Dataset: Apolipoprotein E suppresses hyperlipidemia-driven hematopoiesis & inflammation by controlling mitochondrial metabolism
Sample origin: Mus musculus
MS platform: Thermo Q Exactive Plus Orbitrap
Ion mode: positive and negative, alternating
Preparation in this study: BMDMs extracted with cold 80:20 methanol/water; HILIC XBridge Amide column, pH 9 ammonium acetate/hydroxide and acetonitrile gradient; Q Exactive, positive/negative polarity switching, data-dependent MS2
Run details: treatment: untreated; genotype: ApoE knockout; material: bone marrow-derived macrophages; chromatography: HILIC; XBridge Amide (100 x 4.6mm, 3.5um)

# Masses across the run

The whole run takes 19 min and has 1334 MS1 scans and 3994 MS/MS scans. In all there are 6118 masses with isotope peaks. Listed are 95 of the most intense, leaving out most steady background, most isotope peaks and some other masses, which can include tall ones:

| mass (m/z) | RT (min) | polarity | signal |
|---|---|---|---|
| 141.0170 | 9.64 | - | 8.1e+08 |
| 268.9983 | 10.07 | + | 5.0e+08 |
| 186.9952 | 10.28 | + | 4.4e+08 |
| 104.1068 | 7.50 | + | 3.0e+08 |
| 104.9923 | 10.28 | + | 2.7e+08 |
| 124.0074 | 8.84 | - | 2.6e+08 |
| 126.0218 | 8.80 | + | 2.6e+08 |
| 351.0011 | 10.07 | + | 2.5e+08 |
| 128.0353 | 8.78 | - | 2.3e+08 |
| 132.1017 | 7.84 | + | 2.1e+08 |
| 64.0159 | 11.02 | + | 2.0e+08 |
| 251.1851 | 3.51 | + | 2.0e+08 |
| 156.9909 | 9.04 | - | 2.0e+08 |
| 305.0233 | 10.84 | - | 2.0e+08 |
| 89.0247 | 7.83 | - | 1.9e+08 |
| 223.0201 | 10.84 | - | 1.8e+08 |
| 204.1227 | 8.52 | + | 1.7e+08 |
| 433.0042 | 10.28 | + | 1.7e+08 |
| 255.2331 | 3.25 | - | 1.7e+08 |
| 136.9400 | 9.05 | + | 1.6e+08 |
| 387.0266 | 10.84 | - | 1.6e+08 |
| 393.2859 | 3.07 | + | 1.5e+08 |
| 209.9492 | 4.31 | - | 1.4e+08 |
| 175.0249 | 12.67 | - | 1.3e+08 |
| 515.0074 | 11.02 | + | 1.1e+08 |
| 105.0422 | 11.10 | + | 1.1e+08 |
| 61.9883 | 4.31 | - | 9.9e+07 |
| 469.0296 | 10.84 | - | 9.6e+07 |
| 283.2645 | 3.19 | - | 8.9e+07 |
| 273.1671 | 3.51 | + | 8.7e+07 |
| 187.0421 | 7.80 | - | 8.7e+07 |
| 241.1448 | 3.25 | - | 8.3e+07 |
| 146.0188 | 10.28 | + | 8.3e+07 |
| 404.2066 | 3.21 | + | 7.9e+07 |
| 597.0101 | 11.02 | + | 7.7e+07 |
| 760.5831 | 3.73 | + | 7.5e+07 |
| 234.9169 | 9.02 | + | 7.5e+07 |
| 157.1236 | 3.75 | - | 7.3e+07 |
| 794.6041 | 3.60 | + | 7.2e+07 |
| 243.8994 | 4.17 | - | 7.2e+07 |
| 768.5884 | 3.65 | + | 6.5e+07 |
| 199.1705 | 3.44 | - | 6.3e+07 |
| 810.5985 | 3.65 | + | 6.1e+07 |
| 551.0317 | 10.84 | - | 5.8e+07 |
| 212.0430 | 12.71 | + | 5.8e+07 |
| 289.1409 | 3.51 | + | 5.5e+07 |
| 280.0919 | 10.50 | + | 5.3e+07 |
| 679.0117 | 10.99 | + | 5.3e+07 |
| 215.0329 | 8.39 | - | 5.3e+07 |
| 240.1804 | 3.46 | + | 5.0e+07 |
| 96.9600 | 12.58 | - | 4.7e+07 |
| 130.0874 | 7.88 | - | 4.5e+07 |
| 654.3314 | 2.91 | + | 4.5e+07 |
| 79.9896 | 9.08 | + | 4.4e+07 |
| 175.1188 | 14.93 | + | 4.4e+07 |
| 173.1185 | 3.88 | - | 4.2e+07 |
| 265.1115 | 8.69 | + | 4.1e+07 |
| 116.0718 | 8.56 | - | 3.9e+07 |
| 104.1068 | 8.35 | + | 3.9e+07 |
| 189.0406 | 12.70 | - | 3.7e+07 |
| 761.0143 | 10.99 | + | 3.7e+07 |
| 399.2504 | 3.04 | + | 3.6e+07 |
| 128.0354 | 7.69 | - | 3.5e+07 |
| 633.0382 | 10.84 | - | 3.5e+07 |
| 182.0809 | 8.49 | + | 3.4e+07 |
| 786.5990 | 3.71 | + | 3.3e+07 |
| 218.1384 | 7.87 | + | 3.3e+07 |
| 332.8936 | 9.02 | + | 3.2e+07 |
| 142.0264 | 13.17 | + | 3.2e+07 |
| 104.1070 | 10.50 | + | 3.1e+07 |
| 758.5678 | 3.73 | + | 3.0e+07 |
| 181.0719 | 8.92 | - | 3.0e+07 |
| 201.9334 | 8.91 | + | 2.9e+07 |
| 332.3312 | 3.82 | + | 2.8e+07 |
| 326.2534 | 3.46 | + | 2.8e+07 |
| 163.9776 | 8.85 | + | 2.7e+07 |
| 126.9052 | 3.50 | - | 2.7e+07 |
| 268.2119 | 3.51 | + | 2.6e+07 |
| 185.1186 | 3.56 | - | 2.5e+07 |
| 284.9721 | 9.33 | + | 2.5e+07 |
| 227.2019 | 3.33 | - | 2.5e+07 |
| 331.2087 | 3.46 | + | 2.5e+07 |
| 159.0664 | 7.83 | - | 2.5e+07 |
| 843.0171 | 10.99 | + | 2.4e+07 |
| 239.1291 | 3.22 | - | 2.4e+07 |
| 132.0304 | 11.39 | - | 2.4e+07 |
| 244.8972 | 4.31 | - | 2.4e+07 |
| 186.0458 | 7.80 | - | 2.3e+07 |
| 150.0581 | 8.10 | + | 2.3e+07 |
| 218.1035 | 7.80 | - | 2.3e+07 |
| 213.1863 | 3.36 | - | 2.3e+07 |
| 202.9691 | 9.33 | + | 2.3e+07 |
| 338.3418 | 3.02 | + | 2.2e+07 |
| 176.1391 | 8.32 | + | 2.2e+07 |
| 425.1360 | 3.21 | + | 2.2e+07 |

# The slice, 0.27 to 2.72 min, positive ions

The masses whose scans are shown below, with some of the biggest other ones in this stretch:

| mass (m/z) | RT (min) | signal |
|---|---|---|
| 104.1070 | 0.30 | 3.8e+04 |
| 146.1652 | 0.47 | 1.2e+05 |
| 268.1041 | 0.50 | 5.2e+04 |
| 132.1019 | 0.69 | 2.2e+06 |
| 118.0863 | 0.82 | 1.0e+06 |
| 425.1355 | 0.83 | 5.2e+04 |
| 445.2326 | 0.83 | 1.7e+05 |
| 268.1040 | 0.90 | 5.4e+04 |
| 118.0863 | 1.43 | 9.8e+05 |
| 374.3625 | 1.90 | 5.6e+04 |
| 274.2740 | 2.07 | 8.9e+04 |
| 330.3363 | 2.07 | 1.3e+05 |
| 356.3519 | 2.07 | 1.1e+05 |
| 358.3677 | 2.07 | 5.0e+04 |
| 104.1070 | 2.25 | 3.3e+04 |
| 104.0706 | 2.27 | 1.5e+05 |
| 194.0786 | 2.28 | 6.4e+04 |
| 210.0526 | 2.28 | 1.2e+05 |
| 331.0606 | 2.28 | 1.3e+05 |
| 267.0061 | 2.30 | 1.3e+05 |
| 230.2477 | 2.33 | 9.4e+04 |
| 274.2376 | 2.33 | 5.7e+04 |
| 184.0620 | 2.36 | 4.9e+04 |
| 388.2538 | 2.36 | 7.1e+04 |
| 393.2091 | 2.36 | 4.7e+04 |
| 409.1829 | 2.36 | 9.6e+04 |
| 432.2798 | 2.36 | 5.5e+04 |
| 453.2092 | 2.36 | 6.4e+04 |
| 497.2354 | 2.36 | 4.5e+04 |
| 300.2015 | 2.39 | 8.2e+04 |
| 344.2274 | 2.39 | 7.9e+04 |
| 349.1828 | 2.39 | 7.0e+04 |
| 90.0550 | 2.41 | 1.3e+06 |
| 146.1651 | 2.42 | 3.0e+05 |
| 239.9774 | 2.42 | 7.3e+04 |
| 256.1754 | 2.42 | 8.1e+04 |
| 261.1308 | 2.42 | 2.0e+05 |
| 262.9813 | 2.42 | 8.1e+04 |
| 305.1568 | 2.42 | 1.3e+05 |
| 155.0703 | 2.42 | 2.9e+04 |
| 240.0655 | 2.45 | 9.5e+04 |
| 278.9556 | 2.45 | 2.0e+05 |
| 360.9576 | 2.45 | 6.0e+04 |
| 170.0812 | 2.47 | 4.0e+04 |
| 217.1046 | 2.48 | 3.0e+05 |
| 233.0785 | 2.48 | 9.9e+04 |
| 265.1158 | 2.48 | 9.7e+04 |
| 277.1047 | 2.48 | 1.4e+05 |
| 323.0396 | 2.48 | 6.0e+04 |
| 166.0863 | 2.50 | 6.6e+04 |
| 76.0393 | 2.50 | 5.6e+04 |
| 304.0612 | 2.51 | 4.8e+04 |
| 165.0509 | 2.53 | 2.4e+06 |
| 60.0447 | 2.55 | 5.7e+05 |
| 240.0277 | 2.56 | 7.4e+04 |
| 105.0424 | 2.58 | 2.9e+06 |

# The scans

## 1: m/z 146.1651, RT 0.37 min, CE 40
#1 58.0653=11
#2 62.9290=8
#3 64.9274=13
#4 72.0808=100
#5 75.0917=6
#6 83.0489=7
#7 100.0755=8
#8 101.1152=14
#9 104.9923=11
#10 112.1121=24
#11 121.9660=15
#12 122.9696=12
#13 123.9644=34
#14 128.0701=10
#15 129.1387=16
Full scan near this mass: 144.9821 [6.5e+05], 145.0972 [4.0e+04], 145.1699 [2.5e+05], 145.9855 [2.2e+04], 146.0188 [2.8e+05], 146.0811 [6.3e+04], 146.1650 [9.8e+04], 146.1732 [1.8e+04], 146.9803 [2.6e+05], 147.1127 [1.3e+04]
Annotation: spermidine, NCCCCNCCCN or a close isomer (C7H19N3, [M+H]+). Confidence 0.91. Class: Organonitrogen compounds.
Chance of each structure for C7H19N3 [M+H]+: 0.49 spermidine, NCCCCNCCCN; 0.51 not listed
Assigned peaks: 58.0653: C3H8N+ (C4H12N2 lost); 72.0808: C4H10N+ (C3H10N2 lost); 75.0917: C3H11N2+ (C4H9N lost); 129.1387: C7H17N2+ (NH3 lost)

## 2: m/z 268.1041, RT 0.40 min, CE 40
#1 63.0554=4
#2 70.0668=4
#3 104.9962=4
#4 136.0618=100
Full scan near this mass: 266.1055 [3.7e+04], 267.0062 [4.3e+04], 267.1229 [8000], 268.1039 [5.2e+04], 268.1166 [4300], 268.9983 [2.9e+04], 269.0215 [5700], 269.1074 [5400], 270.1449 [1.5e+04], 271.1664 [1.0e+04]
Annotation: Composition C10H14N5O4+; not identified further. Confidence 1.00.
Chance of each structure for C10H13N5O4 [M+H]+: 0.30 Adenosine, Nc1ncnc2c1ncn2C1OC(CO)C(O)C1O; 0.06 2-(hydroxymethyl)-5-(2-imino-1H-purin-9-yl)oxolane-3,4-diol, N=c1nc2c(c[nH]1)ncn2C1OC(CO)C(O)C1O; 0.64 not listed
Assigned peaks: 136.0618: C5H6N5+ (C5H8O4 lost)

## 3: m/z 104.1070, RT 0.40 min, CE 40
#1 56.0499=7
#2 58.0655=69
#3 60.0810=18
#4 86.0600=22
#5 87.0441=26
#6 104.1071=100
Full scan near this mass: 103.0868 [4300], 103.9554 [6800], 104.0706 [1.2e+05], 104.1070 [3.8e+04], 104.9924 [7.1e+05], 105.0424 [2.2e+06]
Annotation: Composition C5H14NO+; not identified further. Confidence 1.00.
Assigned peaks: 56.0499: C3H6N+; 58.0655: C3H8N+ (C2H6O lost); 60.0810: C3H10N+ (C2H4O lost); 104.1071: C5H14NO+ precursor

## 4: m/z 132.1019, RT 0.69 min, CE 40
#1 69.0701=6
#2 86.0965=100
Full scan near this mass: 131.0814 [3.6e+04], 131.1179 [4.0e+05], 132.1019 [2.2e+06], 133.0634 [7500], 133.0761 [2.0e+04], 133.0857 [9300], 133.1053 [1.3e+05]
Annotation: Composition C6H14NO2+; not identified further. Confidence 1.00. Class: Carboxylic acids and derivatives.
Chance of each structure for C6H13NO2 [M+H]+: 0.10 Leucine, CC(C)CC(N)C(=O)O; 0.07 Isoleucine, CCC(C)C(N)C(=O)O; 0.83 not listed
Assigned peaks: 69.0701: C5H9+ (CH5NO2 lost); 86.0965: C5H12N+ (CH2O2 lost)

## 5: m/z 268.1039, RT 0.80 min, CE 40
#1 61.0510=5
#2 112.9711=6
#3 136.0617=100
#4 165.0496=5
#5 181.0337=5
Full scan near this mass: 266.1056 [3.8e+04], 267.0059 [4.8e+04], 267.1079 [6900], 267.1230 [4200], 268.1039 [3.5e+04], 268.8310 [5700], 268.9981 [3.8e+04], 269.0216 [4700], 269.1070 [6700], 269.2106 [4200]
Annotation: Composition C10H14N5O4+; not identified further. Confidence 0.93.
Chance of each structure for C10H13N5O4 [M+H]+: 0.14 2-(hydroxymethyl)-5-(2-imino-1H-purin-9-yl)oxolane-3,4-diol, N=c1nc2c(c[nH]1)ncn2C1OC(CO)C(O)C1O; 0.08 Adenosine, Nc1ncnc2c1ncn2C1OC(CO)C(O)C1O; 0.04 2-(6-aminopurin-9-yl)oxane-3,4,5-triol, Nc1ncnc2c1ncn2C1OCC(O)C(O)C1O; 0.74 not listed
Assigned peaks: 136.0617: C5H6N5+ (C5H8O4 lost)

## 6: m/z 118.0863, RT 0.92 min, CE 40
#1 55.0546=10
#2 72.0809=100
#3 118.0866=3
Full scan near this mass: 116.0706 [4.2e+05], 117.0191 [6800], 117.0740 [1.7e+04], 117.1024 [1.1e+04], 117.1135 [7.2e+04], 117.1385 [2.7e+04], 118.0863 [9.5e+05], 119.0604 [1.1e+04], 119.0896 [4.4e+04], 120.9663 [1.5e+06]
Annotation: Composition C5H12NO2+; not identified further. Confidence 1.00. Class: Carboxylic acids and derivatives.
Assigned peaks: 55.0546: C4H7+ (CH5NO2 lost); 72.0809: C4H10N+ (CH2O2 lost); 118.0866: C5H12NO2+ precursor

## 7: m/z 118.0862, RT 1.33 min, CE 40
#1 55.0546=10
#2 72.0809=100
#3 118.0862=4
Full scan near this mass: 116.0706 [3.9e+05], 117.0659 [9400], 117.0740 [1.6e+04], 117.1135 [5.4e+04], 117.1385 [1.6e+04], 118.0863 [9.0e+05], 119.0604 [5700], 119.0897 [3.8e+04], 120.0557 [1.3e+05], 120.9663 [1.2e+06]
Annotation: Composition C5H12NO2+; not identified further. Confidence 1.00. Class: Carboxylic acids and derivatives.
Assigned peaks: 55.0546: C4H7+ (CH5NO2 lost); 72.0809: C4H10N+ (CH2O2 lost); 118.0862: C5H12NO2+ precursor

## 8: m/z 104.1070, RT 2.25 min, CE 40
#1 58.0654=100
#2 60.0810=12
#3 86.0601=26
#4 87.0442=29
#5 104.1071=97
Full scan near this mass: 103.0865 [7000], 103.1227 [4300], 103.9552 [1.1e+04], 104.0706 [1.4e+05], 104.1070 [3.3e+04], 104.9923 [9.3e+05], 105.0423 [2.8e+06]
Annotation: Composition C5H14NO+; not identified further. Confidence 1.00.
Assigned peaks: 58.0654: C3H8N+ (C2H6O lost); 60.0810: C3H10N+ (C2H4O lost); 104.1071: C5H14NO+ precursor

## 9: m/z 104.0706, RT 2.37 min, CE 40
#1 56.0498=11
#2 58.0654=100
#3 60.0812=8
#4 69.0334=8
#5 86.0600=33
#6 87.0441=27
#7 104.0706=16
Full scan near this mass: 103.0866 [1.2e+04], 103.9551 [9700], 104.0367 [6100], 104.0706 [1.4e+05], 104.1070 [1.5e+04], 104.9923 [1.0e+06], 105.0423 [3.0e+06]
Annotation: Ion C4H10NO2+, likely [M+H]+ of C4H9NO2; structure open. Confidence 0.89.
Assigned peaks: 56.0498: C3H6N+ (CH4O2 lost); 58.0654: C3H8N+ (CH2O2 lost); 60.0812: C3H10N+ (CO2 lost); 69.0334: C4H5O+ (H2O + NH3 lost); 86.0600: C4H8NO+ (H2O lost); 87.0441: C4H7O2+ (NH3 lost); 104.0706: C4H10NO2+ precursor

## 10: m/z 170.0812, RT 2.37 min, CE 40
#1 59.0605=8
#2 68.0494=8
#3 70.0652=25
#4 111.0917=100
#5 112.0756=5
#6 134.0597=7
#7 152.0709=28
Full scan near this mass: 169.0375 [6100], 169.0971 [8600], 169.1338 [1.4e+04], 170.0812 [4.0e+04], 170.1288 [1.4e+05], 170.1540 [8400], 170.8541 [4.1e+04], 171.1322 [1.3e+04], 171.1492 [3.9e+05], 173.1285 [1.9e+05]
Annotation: Ion C8H12NO3+, likely [M+H]+ of C8H11NO3; structure open. Some main peaks are unassigned, so the spectrum may be mixed. The spectrum may be mixed.

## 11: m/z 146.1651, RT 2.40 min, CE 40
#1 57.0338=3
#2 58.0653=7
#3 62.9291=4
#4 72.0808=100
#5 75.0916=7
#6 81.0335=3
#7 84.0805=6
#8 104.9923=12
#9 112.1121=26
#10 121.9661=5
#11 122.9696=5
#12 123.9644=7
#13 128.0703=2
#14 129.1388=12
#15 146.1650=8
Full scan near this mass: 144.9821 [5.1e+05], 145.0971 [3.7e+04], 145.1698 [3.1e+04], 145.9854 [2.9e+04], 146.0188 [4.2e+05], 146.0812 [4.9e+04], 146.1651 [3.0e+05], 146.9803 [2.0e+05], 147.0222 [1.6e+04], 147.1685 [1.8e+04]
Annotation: Putatively spermidine (C7H19N3, [M+H]+): NCCCCNCCCN. Belongs to Organic nitrogen compounds / Organonitrogen compounds.
Assigned peaks: 58.0653: C3H8N+ (C4H12N2 lost); 72.0808: C4H10N+ (piece *CCCCN); 75.0916: C3H11N2+ (C4H9N lost); 129.1388: C7H17N2+ (NH3 lost); 146.1650: C7H20N3+ precursor

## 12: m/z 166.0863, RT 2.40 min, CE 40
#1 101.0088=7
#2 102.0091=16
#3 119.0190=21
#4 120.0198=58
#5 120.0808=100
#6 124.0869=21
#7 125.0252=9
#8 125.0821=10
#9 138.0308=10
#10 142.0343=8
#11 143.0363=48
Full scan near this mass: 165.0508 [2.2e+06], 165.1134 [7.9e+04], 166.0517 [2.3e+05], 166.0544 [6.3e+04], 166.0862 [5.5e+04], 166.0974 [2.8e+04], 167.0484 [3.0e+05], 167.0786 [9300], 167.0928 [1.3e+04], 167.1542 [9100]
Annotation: [M+H]+ of C9H11NO2; best candidate, uncertain: Phenylalanine, NC(Cc1ccccc1)C(=O)O. The call may need more than this one scan. Confidence 0.56. The spectrum may be mixed.
Chance of each structure for C9H11NO2 [M+H]+: 0.56 Phenylalanine, NC(Cc1ccccc1)C(=O)O; 0.03 phenyl-Alanine, CC(Nc1ccccc1)C(=O)O; 0.41 not listed
Assigned peaks: 120.0198: C7H4O2+•; 120.0808: C8H10N+ (CH2O2 lost)

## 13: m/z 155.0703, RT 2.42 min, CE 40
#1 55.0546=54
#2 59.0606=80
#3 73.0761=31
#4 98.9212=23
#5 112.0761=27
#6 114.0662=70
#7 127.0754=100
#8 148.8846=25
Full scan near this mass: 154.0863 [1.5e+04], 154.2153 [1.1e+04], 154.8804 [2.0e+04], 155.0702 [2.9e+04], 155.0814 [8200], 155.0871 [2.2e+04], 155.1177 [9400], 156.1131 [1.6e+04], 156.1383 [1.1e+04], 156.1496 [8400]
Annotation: Ion formula probably C8H11O3+. This scan alone may not settle the call. The spectrum may be mixed.

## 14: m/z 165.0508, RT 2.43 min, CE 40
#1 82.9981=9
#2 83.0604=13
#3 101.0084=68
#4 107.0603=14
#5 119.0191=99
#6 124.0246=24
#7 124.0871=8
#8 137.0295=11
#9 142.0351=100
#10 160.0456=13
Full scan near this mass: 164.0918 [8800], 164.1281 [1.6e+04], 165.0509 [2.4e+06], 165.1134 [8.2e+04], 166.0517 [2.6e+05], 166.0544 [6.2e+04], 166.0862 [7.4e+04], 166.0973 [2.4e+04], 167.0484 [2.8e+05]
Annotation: Likely magnesium adduct ion: MgC6H9N2O2+. Confidence 0.94.

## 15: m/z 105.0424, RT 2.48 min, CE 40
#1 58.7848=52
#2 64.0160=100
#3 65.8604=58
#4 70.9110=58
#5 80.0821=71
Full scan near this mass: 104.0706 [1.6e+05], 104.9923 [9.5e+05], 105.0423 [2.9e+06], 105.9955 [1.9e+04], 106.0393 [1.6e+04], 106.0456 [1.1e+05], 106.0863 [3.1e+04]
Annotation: Ion formula probably C4H6N2Na+. Some main peaks are unassigned, so the spectrum may be mixed.

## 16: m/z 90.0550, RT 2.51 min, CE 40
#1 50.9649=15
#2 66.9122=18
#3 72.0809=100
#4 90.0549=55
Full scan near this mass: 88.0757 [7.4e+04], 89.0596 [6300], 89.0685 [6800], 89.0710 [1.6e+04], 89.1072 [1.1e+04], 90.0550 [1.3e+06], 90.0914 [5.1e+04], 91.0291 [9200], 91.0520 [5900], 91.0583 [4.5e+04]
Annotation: Composition C3H8NO2+; not identified further. Some main peaks are unassigned, so the spectrum may be mixed.

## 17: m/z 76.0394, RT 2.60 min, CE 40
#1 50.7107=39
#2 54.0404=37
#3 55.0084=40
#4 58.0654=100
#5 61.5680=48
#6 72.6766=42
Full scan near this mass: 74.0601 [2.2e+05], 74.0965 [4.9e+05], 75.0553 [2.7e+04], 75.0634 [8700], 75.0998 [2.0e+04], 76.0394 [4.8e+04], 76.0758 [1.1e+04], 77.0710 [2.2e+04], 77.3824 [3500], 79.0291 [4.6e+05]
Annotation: Composition C2H6NO2+; not identified further. Some main peaks are unassigned, so the spectrum may be mixed.

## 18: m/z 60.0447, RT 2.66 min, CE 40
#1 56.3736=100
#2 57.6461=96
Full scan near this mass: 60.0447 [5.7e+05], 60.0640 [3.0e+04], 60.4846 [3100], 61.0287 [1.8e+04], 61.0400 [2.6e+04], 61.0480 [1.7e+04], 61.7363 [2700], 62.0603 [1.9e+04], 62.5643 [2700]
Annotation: Ion formula probably C2H6NO+. Possibly formed in the source. Some main peaks are unassigned, so the spectrum may be mixed.

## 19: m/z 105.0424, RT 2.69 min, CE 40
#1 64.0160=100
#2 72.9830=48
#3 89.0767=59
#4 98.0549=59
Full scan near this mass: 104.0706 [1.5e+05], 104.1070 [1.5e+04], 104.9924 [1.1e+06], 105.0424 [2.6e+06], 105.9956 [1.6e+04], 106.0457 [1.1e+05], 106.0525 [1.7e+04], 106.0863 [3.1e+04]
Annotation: Ion formula probably C4H6N2Na+. Some main peaks are unassigned, so the spectrum may be mixed.

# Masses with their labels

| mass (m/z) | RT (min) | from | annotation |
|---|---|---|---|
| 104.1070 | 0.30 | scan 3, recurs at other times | C5H14NO+ (perhaps background, or a peak's tail) |
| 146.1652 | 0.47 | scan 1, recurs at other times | spermidine or an isomer, C7H19N3 [M+H]+ (perhaps background, or a peak's tail) |
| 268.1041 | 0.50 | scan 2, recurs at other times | C10H14N5O4+ (perhaps background, or a peak's tail) |
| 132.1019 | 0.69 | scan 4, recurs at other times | C6H14NO2+ (perhaps background, or a peak's tail) |
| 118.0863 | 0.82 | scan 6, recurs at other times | C5H12NO2+ (perhaps background, or a peak's tail) |
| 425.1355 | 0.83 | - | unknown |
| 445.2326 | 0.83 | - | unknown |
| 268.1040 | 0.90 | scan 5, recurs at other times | C10H14N5O4+ (perhaps background, or a peak's tail) |
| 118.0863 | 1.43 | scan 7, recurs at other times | C5H12NO2+ (perhaps background, or a peak's tail) |
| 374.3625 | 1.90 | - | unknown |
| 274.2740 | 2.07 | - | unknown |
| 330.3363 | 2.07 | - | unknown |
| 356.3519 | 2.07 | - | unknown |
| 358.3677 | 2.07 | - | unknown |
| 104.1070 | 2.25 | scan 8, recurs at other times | C5H14NO+ (perhaps background, or a peak's tail) |
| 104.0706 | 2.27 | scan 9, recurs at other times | probably C4H9NO2 [M+H]+ (perhaps background, or a peak's tail) |
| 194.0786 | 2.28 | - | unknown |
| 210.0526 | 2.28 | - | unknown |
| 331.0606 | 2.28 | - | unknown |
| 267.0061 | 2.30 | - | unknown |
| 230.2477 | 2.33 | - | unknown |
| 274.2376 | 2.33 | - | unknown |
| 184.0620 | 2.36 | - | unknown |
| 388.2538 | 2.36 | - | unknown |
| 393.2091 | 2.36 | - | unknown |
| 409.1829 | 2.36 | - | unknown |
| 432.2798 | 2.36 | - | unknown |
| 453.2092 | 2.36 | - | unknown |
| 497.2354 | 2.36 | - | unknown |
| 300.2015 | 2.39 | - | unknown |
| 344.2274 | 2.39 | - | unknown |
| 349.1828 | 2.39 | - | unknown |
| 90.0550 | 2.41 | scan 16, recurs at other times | probably C3H8NO2+ (the spectrum may be mixed) (perhaps background, or a peak's tail) |
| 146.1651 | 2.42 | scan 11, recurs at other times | putatively spermidine, C7H19N3 [M+H]+ (perhaps background, or a peak's tail) |
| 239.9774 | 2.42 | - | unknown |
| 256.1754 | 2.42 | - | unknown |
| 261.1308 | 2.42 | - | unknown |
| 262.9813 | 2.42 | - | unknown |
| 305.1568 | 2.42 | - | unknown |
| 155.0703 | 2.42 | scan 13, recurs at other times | tentatively C8H11O3+ (the spectrum may be mixed) (perhaps background, or a peak's tail) |
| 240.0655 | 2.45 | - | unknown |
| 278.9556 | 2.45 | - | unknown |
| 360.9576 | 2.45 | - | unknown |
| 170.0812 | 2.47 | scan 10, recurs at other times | probably C8H11NO3 [M+H]+ (the spectrum may be mixed) (perhaps background, or a peak's tail) |
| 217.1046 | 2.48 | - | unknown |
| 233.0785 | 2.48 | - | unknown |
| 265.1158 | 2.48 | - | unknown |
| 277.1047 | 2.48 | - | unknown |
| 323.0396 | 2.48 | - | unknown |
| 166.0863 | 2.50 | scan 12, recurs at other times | tentatively Phenylalanine, C9H11NO2 [M+H]+ (the spectrum may be mixed) (perhaps background, or a peak's tail) |
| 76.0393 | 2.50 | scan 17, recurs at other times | probably C2H6NO2+ (the spectrum may be mixed) (perhaps background, or a peak's tail) |
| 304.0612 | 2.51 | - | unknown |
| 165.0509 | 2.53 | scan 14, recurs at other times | probably a magnesium adduct ion (perhaps background, or a peak's tail) |
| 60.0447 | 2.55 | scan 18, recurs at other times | tentatively C2H6NO+ (the spectrum may be mixed) (perhaps background, or a peak's tail) |
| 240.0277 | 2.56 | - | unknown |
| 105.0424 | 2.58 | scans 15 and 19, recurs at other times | tentatively C4H6N2Na+ (the spectrum may be mixed) (perhaps background, or a peak's tail) |